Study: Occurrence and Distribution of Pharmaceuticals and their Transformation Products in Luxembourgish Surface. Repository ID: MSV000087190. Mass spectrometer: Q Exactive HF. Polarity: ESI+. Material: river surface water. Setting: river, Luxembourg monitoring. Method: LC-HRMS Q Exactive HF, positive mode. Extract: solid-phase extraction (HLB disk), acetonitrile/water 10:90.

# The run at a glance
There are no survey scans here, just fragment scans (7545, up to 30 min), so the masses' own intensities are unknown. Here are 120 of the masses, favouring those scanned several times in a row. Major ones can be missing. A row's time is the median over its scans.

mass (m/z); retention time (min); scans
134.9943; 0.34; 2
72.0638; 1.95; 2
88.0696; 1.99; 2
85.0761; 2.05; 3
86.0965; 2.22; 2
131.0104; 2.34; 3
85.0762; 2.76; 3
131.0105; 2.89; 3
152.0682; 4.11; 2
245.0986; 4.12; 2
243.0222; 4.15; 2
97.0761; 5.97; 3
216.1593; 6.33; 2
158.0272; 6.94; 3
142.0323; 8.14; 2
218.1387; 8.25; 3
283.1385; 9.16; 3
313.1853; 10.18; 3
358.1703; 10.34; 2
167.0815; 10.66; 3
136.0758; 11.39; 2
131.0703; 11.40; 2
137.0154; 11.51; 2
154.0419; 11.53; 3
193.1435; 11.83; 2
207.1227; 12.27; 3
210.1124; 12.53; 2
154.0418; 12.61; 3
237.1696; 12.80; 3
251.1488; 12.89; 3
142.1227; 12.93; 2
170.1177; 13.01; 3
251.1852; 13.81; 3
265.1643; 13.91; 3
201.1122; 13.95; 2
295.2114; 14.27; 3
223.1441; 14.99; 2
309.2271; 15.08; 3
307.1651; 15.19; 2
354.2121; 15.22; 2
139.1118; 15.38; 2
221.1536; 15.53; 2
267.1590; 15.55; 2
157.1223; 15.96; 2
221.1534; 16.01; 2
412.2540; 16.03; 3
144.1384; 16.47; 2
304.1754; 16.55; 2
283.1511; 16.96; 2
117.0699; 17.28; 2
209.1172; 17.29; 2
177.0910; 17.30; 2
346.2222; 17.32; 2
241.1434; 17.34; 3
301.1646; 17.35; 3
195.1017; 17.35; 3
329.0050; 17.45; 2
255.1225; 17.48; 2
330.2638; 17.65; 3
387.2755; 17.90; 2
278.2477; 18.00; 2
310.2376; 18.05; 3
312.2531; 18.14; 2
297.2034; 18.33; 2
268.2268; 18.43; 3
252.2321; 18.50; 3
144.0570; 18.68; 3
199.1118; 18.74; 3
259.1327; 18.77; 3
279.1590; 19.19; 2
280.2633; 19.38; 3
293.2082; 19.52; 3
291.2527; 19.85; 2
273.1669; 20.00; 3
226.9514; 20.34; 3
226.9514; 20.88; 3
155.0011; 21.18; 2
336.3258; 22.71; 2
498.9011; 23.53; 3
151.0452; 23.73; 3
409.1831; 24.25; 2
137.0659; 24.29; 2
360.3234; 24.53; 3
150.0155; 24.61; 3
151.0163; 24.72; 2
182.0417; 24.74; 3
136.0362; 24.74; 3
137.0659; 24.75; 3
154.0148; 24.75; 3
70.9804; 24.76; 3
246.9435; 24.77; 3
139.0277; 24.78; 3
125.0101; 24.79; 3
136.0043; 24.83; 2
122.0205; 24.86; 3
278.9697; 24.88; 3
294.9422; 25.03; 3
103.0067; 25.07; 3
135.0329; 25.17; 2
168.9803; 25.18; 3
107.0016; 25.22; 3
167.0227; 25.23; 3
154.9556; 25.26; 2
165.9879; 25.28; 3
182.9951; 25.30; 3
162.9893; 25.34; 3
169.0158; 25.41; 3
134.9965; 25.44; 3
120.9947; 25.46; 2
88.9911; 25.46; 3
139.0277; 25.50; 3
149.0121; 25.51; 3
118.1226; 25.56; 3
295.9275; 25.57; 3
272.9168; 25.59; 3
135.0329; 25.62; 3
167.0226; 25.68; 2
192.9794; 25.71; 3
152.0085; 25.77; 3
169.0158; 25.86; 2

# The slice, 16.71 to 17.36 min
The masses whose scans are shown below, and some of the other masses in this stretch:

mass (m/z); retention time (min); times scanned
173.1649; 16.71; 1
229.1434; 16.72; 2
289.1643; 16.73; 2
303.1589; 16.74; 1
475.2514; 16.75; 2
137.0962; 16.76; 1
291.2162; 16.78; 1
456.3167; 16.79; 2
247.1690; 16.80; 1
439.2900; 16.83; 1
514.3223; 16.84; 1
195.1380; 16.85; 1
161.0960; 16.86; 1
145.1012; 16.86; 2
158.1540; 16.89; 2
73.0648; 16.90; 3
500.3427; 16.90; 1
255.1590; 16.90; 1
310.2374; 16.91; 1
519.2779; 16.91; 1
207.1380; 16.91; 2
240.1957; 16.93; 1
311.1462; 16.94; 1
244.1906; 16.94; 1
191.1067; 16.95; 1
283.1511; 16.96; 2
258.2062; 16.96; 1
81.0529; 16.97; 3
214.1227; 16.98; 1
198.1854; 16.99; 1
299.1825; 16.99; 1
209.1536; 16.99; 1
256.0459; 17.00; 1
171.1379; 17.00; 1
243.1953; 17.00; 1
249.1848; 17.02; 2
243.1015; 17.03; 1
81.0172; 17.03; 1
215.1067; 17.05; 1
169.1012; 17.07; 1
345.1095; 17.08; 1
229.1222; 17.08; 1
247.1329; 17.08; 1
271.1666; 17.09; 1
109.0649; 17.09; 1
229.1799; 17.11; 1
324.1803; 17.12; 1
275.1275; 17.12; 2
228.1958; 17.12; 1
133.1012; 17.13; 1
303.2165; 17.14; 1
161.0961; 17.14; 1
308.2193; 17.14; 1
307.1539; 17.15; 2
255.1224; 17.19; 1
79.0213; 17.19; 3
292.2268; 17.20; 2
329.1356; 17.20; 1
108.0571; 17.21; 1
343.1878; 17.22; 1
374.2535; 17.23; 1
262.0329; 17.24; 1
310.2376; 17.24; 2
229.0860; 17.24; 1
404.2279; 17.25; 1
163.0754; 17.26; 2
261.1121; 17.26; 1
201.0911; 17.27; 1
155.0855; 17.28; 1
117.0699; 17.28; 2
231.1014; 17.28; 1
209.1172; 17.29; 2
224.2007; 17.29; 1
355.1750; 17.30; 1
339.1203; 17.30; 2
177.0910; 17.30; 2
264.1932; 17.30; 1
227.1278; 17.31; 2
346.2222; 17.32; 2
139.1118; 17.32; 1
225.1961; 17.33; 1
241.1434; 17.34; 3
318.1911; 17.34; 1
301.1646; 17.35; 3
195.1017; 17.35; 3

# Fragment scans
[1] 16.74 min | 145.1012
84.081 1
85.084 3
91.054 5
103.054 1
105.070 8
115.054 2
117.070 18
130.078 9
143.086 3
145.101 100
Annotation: Ion formula C11H13+; adduct and structure open. Confidence 1.00.
Peak formulas, by exact mass: m/z 145.101 C11H13+ precursor | m/z 130.078 C10H10+• | m/z 117.070 C9H9+ (C2H4 lost) | m/z 115.054 C9H7+ (C2H6 lost) | m/z 105.070 C8H9+ (C3H4 lost) | m/z 103.054 C8H7+ (C3H6 lost) | m/z 91.054 C7H7+ (C4H6 lost)

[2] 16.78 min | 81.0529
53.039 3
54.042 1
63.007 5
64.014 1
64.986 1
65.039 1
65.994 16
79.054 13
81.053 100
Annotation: Best ion formula, uncertain: C5H6N+. What was isolated is the M+1 isotope of that ion.

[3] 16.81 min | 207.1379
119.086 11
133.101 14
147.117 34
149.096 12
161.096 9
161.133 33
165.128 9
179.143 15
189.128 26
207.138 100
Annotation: Ion formula C13H19O2+; adduct and structure open. Confidence 1.00.
Peak formulas, by exact mass: m/z 207.138 C13H19O2+ precursor | m/z 189.128 C13H17O+ (H2O lost) | m/z 179.143 C12H19O+ (CO lost) | m/z 165.128 C11H17O+ (C2H2O lost) | m/z 161.133 C12H17+ (CH2O2 lost) | m/z 161.096 C11H13O+ (C2H6O lost) | m/z 149.096 C10H13O+ (C3H6O lost) | m/z 147.117 C11H15+ (C2H4O2 lost) | m/z 133.101 C10H13+ (C3H6O2 lost) | m/z 119.086 C9H11+ (C4H8O2 lost)

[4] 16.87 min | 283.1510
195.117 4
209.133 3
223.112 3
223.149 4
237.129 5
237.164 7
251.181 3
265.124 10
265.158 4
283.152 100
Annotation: Unassigned.

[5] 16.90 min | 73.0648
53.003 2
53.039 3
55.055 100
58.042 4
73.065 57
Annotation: Likely formula C4H8O ([M+H]+, ion C4H9O+). Confidence 0.95. Class: Organooxygen compounds.
Peak formulas, by exact mass: m/z 73.065 C4H9O+ precursor | m/z 55.055 C4H7+ (H2O lost)
Chance of each structure for C4H8O [M+H]+: 0.47 Butanone, CCC(C)=O | 0.11 2-methylpropanal, CC(C)C=O | 0.42 other

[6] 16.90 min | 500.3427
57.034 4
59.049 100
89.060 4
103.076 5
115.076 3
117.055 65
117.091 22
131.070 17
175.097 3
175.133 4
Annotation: Likely formula C23H46O10 ([M+NH4]+, ion C23H50NO10+). Confidence 0.85.
Peak formulas, by exact mass: m/z 131.070 C6H11O3+ | m/z 117.091 C6H13O2+ | m/z 117.055 C5H9O3+ | m/z 103.076 C5H11O2+ | m/z 89.060 C4H9O2+ | m/z 59.049 C3H7O+ | m/z 57.034 C3H5O+
Chance of each structure for C23H46O10 [M+NH4]+: 0.14 CC(O)COC(C)COC(C)COC(C)COC(C)COC(C)COC(C)COCC(=O)O (in silico) | 0.04 CC(CO)OCC(C)OCC(C)OCC(C)OCC(C)OCC(C)OCC(C)OCC(=O)O (in silico) | 0.82 other

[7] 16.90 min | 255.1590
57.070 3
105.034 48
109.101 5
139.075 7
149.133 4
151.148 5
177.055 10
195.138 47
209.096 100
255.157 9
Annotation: Likely formula C14H22O4 ([M+H]+, ion C14H23O4+). Much of the strong signal is not assigned to this ion.

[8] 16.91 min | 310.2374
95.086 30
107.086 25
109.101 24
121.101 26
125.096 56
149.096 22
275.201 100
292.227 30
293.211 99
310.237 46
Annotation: Ion formula C18H32NO3+; adduct and structure open. Confidence 1.00.
Peak formulas, by exact mass: m/z 310.237 C18H32NO3+ precursor | m/z 293.211 C18H29O3+ (NH3 lost) | m/z 292.227 C18H30NO2+ (H2O lost) | m/z 275.201 C18H27O2+ (H2O + NH3 lost) | m/z 149.096 C10H13O+ (C8H19NO2 lost) | m/z 125.096 C8H13O+ (C10H19NO2 lost) | m/z 121.101 C9H13+ (C9H19NO3 lost) | m/z 109.101 C8H13+ | m/z 107.086 C8H11+ | m/z 95.086 C7H11+

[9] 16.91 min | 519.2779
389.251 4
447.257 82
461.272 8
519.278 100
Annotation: Best ion formula, uncertain: C23H44NaO11+. Confidence 0.79.
Peak formulas, by exact mass: m/z 519.278 C23H44NaO11+ precursor | m/z 461.272 C21H42NaO9+ (C2H2O2 lost) | m/z 389.251 C18H38NaO7+ (C5H6O4 lost)

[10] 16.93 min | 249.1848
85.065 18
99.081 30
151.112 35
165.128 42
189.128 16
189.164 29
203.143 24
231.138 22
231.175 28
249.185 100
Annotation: Ion formula C16H25O2+; adduct and structure open. Confidence 0.99.
Peak formulas, by exact mass: m/z 249.185 C16H25O2+ precursor | m/z 231.175 C16H23O+ (H2O lost) | m/z 203.143 C14H19O+ (C2H6O lost) | m/z 189.164 C14H21+ (C2H4O2 lost) | m/z 189.128 C13H17O+ (C3H8O lost) | m/z 165.128 C11H17O+ (C5H8O lost) | m/z 151.112 C10H15O+ (C6H10O lost) | m/z 99.081 C6H11O+ (C10H14O lost) | m/z 85.065 C5H9O+ (C11H16O lost)

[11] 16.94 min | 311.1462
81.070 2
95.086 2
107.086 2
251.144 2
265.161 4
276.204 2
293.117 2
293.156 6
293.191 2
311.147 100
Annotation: Best ion formula, uncertain: C14H24NaO6+. The call may need more than this one scan.

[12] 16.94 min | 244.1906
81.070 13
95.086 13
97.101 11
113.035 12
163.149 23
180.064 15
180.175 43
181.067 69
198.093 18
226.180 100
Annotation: [M+H]+ of C13H25NO3; a weak lead is N-Undecanoylglycine, CCCCCCCCCCC(=O)NCC(=O)O or something close to it. Confidence 0.60. Class: Carboxylic acids and derivatives.
Peak formulas, by exact mass: m/z 226.180 C13H24NO2+ (H2O lost) | m/z 180.175 C12H22N+ (CH2O2 + H2O lost) | m/z 163.149 C12H19+ | m/z 97.101 C7H13+ (C6H13NO3 lost) | m/z 95.086 C7H11+ (C6H15NO3 lost) | m/z 81.070 C6H9+ (C7H17NO3 lost)

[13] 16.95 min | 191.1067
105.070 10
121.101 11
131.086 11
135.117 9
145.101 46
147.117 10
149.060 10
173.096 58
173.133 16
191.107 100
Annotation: Ion formula C12H15O2+; adduct and structure open. Confidence 1.00.
Peak formulas, by exact mass: m/z 191.107 C12H15O2+ precursor | m/z 173.096 C12H13O+ (H2O lost) | m/z 149.060 C9H9O2+ (C3H6 lost) | m/z 147.117 C11H15+ (CO2 lost) | m/z 145.101 C11H13+ (CH2O2 lost) | m/z 135.117 C10H15+ (C2O2 lost) | m/z 131.086 C10H11+ (C2H4O2 lost) | m/z 121.101 C9H13+ (C3H2O2 lost) | m/z 105.070 C8H9+ (C4H6O2 lost)

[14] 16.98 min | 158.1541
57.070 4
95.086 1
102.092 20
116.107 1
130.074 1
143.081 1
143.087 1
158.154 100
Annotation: Likely formula C9H19NO ([M+H]+, ion C9H20NO+). Confidence 0.97.
Peak formulas, by exact mass: m/z 158.154 C9H20NO+ precursor | m/z 102.092 C5H12NO+ (C4H8 lost) | m/z 57.070 C4H9+ (C5H11NO lost)

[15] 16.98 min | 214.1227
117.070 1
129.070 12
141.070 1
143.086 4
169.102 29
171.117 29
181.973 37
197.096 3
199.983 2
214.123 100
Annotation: Ion formula C14H16NO+; adduct and structure open. Confidence 1.00.
Peak formulas, by exact mass: m/z 214.123 C14H16NO+ precursor | m/z 197.096 C14H13O+ (NH3 lost) | m/z 171.117 C13H15+ (HNCO lost) | m/z 169.102 C13H13+ (CH3NO lost) | m/z 143.086 C11H11+ (C3H5NO lost) | m/z 129.070 C10H9+ (C4H7NO lost)

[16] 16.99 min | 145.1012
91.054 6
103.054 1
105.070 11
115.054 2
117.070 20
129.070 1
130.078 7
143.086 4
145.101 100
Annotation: Ion formula C11H13+; adduct and structure open. Possibly formed in the source. Confidence 1.00.
Peak formulas, by exact mass: m/z 145.101 C11H13+ precursor | m/z 130.078 C10H10+• | m/z 129.070 C10H9+ (CH4 lost) | m/z 117.070 C9H9+ (C2H4 lost) | m/z 115.054 C9H7+ (C2H6 lost) | m/z 105.070 C8H9+ (C3H4 lost) | m/z 103.054 C8H7+ (C3H6 lost) | m/z 91.054 C7H7+ (C4H6 lost)

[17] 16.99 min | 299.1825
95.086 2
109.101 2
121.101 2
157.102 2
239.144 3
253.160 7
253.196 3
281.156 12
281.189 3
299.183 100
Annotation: Low-mass fragments fit 157.102 C12H13+, 121.101 C9H13+, 109.101 C8H13+, 95.086 C7H11+.

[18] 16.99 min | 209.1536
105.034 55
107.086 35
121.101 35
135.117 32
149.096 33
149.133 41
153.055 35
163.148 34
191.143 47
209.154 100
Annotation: Ion formula C13H21O2+; adduct and structure open. Confidence 1.00.
Peak formulas, by exact mass: m/z 209.154 C13H21O2+ precursor | m/z 191.143 C13H19O+ (H2O lost) | m/z 163.148 C12H19+ (CH2O2 lost) | m/z 149.133 C11H17+ (C2H4O2 lost) | m/z 149.096 C10H13O+ (C3H8O lost) | m/z 135.117 C10H15+ (C3H6O2 lost) | m/z 121.101 C9H13+ (C4H8O2 lost) | m/z 107.086 C8H11+ (C5H10O2 lost) | m/z 105.034 C7H5O+
Chance of each structure for C13H20O2 [M+H]+: 0.11 CC(=O)C=CC12OC1(C)CCCC2(C)C | 0.03 3,3,5-trimethyl-4-[(E)-3-oxobut-1-enyl]cyclohexan-1-one, CC(=O)C=CC1C(C)CC(=O)CC1(C)C | 0.86 other

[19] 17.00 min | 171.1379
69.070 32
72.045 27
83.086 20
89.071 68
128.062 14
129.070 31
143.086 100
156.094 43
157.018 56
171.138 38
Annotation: Likely formula C10H18O2 ([M+H]+, ion C10H19O2+).

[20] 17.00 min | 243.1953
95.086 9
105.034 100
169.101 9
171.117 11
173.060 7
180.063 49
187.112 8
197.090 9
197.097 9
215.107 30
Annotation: Ion formula C14H27O3+; adduct and structure open. This scan alone may not settle the call.

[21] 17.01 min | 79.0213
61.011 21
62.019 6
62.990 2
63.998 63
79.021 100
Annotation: [M+H]+ of C2H6OS: Dimethyl sulfoxide, C[S+](C)[O-]. Confidence 0.90.
Peak formulas, by exact mass: m/z 79.021 C2H7OS+ precursor | m/z 61.011 C2H5S+ (H2O lost)
Chance of each structure for C2H6OS [M+H]+: 0.90 Dimethyl sulfoxide, C[S+](C)[O-] | 0.10 other

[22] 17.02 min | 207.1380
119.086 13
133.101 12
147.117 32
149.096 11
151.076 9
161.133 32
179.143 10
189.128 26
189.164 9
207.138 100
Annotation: Ion formula C13H19O2+; adduct and structure open. Confidence 1.00.
Peak formulas, by exact mass: m/z 207.138 C13H19O2+ precursor | m/z 189.128 C13H17O+ (H2O lost) | m/z 179.143 C12H19O+ (CO lost) | m/z 161.133 C12H17+ (CH2O2 lost) | m/z 151.076 C9H11O2+ (C4H8 lost) | m/z 149.096 C10H13O+ (C3H6O lost) | m/z 147.117 C11H15+ (C2H4O2 lost) | m/z 133.101 C10H13+ (C3H6O2 lost) | m/z 119.086 C9H11+ (C4H8O2 lost)

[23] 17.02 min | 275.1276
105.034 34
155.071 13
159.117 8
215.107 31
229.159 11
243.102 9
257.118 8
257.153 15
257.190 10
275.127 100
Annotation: Ion formula C16H19O4+; adduct and structure open. Confidence 0.97.
Peak formulas, by exact mass: m/z 275.127 C16H19O4+ precursor | m/z 257.118 C16H17O3+ (H2O lost) | m/z 243.102 C15H15O3+ (CH4O lost) | m/z 215.107 C14H15O2+ (C2H4O2 lost) | m/z 159.117 C12H15+ (C4H4O4 lost) | m/z 155.071 C8H11O3+ (C8H8O lost) | m/z 105.034 C7H5O+ (C9H14O3 lost)

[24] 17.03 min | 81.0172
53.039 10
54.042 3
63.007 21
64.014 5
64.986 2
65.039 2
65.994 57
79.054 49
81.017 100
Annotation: Precursor loses H2O to 63.007.

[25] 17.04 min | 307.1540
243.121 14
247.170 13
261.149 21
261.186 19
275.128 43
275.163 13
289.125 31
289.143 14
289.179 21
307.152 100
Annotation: Ion formula C17H23O5+; adduct and structure open. Confidence 0.99.
Peak formulas, by exact mass: m/z 307.152 C17H23O5+ precursor | m/z 289.143 C17H21O4+ (H2O lost) | m/z 275.128 C16H19O4+ (CH4O lost) | m/z 261.149 C16H21O3+ (CH2O2 lost)

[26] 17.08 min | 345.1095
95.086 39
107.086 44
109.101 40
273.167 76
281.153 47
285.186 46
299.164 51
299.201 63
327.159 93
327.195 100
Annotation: Best ion formula, uncertain: C17H22KO5+. Another ion of the same compound would help confirm this.

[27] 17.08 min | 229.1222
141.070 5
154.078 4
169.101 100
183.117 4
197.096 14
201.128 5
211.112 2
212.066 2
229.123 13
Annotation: Ion formula C15H17O2+; adduct and structure open. Confidence 1.00.
Peak formulas, by exact mass: m/z 229.123 C15H17O2+ precursor | m/z 201.128 C14H17O+ (CO lost) | m/z 197.096 C14H13O+ (CH4O lost) | m/z 169.101 C13H13+ (C2H4O2 lost) | m/z 141.070 C11H9+ (C4H8O2 lost)

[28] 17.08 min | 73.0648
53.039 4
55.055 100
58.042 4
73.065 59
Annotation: Likely formula C4H8O ([M+H]+, ion C4H9O+). Confidence 0.95.
Peak formulas, by exact mass: m/z 73.065 C4H9O+ precursor | m/z 55.055 C4H7+ (H2O lost)
Chance of each structure for C4H8O [M+H]+: 0.47 Butanone, CCC(C)=O | 0.11 2-methylpropanal, CC(C)C=O | 0.42 other

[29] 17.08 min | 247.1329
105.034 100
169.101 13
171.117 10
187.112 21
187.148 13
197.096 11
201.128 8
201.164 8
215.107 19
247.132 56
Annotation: Ion formula C15H19O3+; adduct and structure open. Confidence 1.00.
Peak formulas, by exact mass: m/z 247.132 C15H19O3+ precursor | m/z 215.107 C14H15O2+ (CH4O lost) | m/z 201.128 C14H17O+ (CH2O2 lost) | m/z 197.096 C14H13O+ | m/z 187.112 C13H15O+ (C2H4O2 lost) | m/z 171.117 C13H15+ (C2H4O3 lost) | m/z 169.101 C13H13+ (C2H6O3 lost) | m/z 105.034 C7H5O+ (C8H14O2 lost)

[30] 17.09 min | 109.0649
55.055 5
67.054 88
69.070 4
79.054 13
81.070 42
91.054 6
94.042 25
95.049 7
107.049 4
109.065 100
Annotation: Ion formula C7H9O+; adduct and structure open. Confidence 1.00.
Peak formulas, by exact mass: m/z 109.065 C7H9O+ precursor | m/z 95.049 C6H7O+ (CH2 lost) | m/z 94.042 C6H6O+• | m/z 91.054 C7H7+ (H2O lost) | m/z 81.070 C6H9+ (CO lost) | m/z 79.054 C6H7+ (CH2O lost) | m/z 67.054 C5H7+ (C2H2O lost) | m/z 55.055 C4H7+ (C3H2O lost)

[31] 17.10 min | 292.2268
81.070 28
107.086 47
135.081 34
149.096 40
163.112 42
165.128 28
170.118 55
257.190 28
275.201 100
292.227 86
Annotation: Ion formula C18H30NO2+; adduct and structure open. Confidence 0.99.
Peak formulas, by exact mass: m/z 292.227 C18H30NO2+ precursor | m/z 275.201 C18H27O2+ (NH3 lost) | m/z 257.190 C18H25O+ (H2O + NH3 lost) | m/z 170.118 C9H16NO2+ (C9H14 lost) | m/z 165.128 C11H17O+ (C7H13NO lost) | m/z 163.112 C11H15O+ (C7H15NO lost) | m/z 149.096 C10H13O+ (C8H17NO lost) | m/z 135.081 C9H11O+ (C9H19NO lost) | m/z 107.086 C8H11+ (C10H19NO2 lost) | m/z 81.070 C6H9+

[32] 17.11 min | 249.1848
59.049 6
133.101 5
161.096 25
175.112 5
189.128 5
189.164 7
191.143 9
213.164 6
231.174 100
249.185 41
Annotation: Ion formula C16H25O2+; adduct and structure open. Possibly formed in the source. Confidence 1.00.
Peak formulas, by exact mass: m/z 249.185 C16H25O2+ precursor | m/z 231.174 C16H23O+ (H2O lost) | m/z 213.164 C16H21+ (2 H2O lost) | m/z 191.143 C13H19O+ (C3H6O lost) | m/z 189.164 C14H21+ (C2H4O2 lost) | m/z 189.128 C13H17O+ (C3H8O lost) | m/z 175.112 C12H15O+ (C4H10O lost) | m/z 161.096 C11H13O+ (C5H12O lost) | m/z 133.101 C10H13+ (C6H12O2 lost) | m/z 59.049 C3H7O+ (C13H18O lost)

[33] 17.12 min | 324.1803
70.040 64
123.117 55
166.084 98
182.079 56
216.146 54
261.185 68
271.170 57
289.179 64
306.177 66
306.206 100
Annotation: Best ion formula, uncertain: C17H26NO5+. Another ion of the same compound would help confirm this.

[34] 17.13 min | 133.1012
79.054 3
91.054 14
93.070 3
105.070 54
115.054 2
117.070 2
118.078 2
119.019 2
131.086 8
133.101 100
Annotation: Ion formula C10H13+; adduct and structure open. Confidence 1.00.
Peak formulas, by exact mass: m/z 133.101 C10H13+ precursor | m/z 105.070 C8H9+ (C2H4 lost) | m/z 93.070 C7H9+ (C3H4 lost) | m/z 91.054 C7H7+ (C3H6 lost) | m/z 79.054 C6H7+ (C4H6 lost)

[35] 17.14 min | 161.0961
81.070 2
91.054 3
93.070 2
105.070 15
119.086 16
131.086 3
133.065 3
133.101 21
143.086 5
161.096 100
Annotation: Ion formula C11H13O+; adduct and structure open. Possibly formed in the source. Confidence 1.00.
Peak formulas, by exact mass: m/z 161.096 C11H13O+ precursor | m/z 143.086 C11H11+ (H2O lost) | m/z 133.101 C10H13+ (CO lost) | m/z 133.065 C9H9O+ (C2H4 lost) | m/z 131.086 C10H11+ (CH2O lost) | m/z 119.086 C9H11+ (C2H2O lost) | m/z 105.070 C8H9+ (C3H4O lost) | m/z 93.070 C7H9+ (C4H4O lost) | m/z 91.054 C7H7+ (C4H6O lost) | m/z 81.070 C6H9+ (C5H4O lost)

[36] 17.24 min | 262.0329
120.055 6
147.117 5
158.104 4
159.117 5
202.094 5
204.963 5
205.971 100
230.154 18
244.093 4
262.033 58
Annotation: Likely formula C11H13NOS2 ([M+Na]+, ion C11H13NNaOS2+). Another ion of the same compound would help confirm this. Confidence 0.88.
Peak formulas, by exact mass: m/z 262.033 C11H13NNaOS2+ precursor | m/z 205.971 C7H5NNaOS2+ (C4H8 lost)

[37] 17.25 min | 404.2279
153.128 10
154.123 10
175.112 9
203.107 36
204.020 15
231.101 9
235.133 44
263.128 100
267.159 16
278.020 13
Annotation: Low-mass fragments fit 153.128 C10H17O+.

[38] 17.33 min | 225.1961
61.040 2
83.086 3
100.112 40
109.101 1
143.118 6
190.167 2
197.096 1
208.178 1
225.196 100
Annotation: [M+H]+ of C13H24N2O, probably Dicyclohexylurea, O=C(NC1CCCCC1)NC1CCCCC1. Confidence 0.83. Class: Organic carbonic acids and derivatives.
Peak formulas, by exact mass: m/z 225.196 C13H25N2O+ precursor | m/z 143.118 C7H15N2O+ (piece *NC(=O)NC1CCCCC1) | m/z 100.112 C6H14N+ (piece *NC1CCCCC1) | m/z 83.086 C6H11+ (piece *C1CCCCC1)
Chance of each structure for C13H24N2O [M+H]+: 0.83 Dicyclohexylurea, O=C(NC1CCCCC1)NC1CCCCC1 | 0.17 other

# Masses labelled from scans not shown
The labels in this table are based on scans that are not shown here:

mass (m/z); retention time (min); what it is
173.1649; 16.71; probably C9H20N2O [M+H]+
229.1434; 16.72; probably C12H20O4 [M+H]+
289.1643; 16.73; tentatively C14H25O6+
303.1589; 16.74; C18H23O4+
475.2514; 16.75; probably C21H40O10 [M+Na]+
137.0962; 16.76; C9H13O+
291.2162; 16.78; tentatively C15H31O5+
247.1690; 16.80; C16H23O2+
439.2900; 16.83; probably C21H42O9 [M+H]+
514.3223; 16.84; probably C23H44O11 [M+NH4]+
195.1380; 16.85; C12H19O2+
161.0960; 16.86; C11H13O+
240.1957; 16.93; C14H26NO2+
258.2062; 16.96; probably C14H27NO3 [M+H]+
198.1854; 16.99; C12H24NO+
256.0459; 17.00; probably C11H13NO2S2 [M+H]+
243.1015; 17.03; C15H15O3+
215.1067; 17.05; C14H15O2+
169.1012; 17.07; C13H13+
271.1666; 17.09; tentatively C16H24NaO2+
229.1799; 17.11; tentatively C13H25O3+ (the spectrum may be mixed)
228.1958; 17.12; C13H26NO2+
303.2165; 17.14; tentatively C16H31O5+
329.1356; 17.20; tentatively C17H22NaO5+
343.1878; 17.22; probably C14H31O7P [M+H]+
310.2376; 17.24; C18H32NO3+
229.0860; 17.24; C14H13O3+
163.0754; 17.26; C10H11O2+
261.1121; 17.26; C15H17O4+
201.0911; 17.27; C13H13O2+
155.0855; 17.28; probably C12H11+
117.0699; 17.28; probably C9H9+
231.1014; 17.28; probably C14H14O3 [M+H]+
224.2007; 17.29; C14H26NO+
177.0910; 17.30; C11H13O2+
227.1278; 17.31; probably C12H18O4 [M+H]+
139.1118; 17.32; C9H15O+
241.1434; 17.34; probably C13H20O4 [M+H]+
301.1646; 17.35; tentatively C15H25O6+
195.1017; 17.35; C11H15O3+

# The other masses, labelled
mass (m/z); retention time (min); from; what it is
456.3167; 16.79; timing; probably [M+NH4]+ of the molecule that gives 439.2900 (C21H42O9)
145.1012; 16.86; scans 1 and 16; C11H13+
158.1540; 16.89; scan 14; probably C9H19NO [M+H]+
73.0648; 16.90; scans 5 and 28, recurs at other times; probably C4H8O [M+H]+ (perhaps background, or a peak's tail)
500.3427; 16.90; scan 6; probably C23H46O10 [M+NH4]+
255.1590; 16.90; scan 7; probably C14H22O4 [M+H]+ (the spectrum may be mixed)
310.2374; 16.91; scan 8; C18H32NO3+
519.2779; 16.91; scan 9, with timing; probably [M+Na]+ of the molecule that gives 514.3223 (C23H44O11)
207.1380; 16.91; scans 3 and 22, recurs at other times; C13H19O2+ (perhaps background, or a peak's tail)
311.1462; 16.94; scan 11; tentatively C14H24NaO6+
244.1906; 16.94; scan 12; tentatively N-Undecanoylglycine or an isomer, C13H25NO3 [M+H]+
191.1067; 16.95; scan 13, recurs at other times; C12H15O2+ (perhaps background, or a peak's tail)
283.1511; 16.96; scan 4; unknown
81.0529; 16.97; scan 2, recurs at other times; perhaps an isotope peak of C5H6N+ (perhaps background, or a peak's tail)
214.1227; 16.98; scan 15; C14H16NO+
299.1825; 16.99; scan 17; unknown
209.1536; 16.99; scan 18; C13H21O2+
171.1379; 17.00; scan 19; probably C10H18O2 [M+H]+
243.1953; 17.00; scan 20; probably C14H27O3+
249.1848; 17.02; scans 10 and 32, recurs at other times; C16H25O2+ (perhaps background, or a peak's tail)
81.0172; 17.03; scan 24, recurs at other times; unknown (perhaps background, or a peak's tail)
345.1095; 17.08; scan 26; tentatively C17H22KO5+
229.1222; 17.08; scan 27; C15H17O2+
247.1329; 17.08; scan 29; C15H19O3+
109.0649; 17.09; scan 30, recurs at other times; C7H9O+ (perhaps background, or a peak's tail)
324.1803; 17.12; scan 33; tentatively C17H26NO5+
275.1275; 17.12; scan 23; C16H19O4+
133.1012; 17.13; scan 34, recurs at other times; C10H13+ (perhaps background, or a peak's tail)
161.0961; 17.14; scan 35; C11H13O+
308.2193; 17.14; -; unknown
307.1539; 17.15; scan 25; C17H23O5+
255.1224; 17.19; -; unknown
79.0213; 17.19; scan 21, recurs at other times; Dimethyl sulfoxide, C2H6OS [M+H]+, usually a lab contaminant (perhaps background, or a peak's tail)
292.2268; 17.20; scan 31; C18H30NO2+
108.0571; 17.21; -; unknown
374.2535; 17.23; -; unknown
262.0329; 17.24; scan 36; probably C11H13NOS2 [M+Na]+
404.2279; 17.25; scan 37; unknown
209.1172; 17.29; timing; probably [M+H-H2O]+ of the molecule that gives 227.1278 (C12H18O4)
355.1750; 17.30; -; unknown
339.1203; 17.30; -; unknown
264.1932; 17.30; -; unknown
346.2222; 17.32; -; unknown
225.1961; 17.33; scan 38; likely Dicyclohexylurea, C13H24N2O [M+H]+, usually a lab contaminant
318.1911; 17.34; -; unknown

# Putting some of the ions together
- At 16.83 min, 2 masses probably come from one molecule, C21H42O9: 439.2900 [M+H]+ and 456.3167 [M+NH4]+.
- At 16.84 min, 2 masses probably come from one molecule, C23H44O11: 514.3223 [M+NH4]+ and 519.2779 [M+Na]+.
- At 17.31 min, 2 masses probably come from one molecule, C12H18O4: 227.1278 [M+H]+ and 209.1172 [M+H-H2O]+.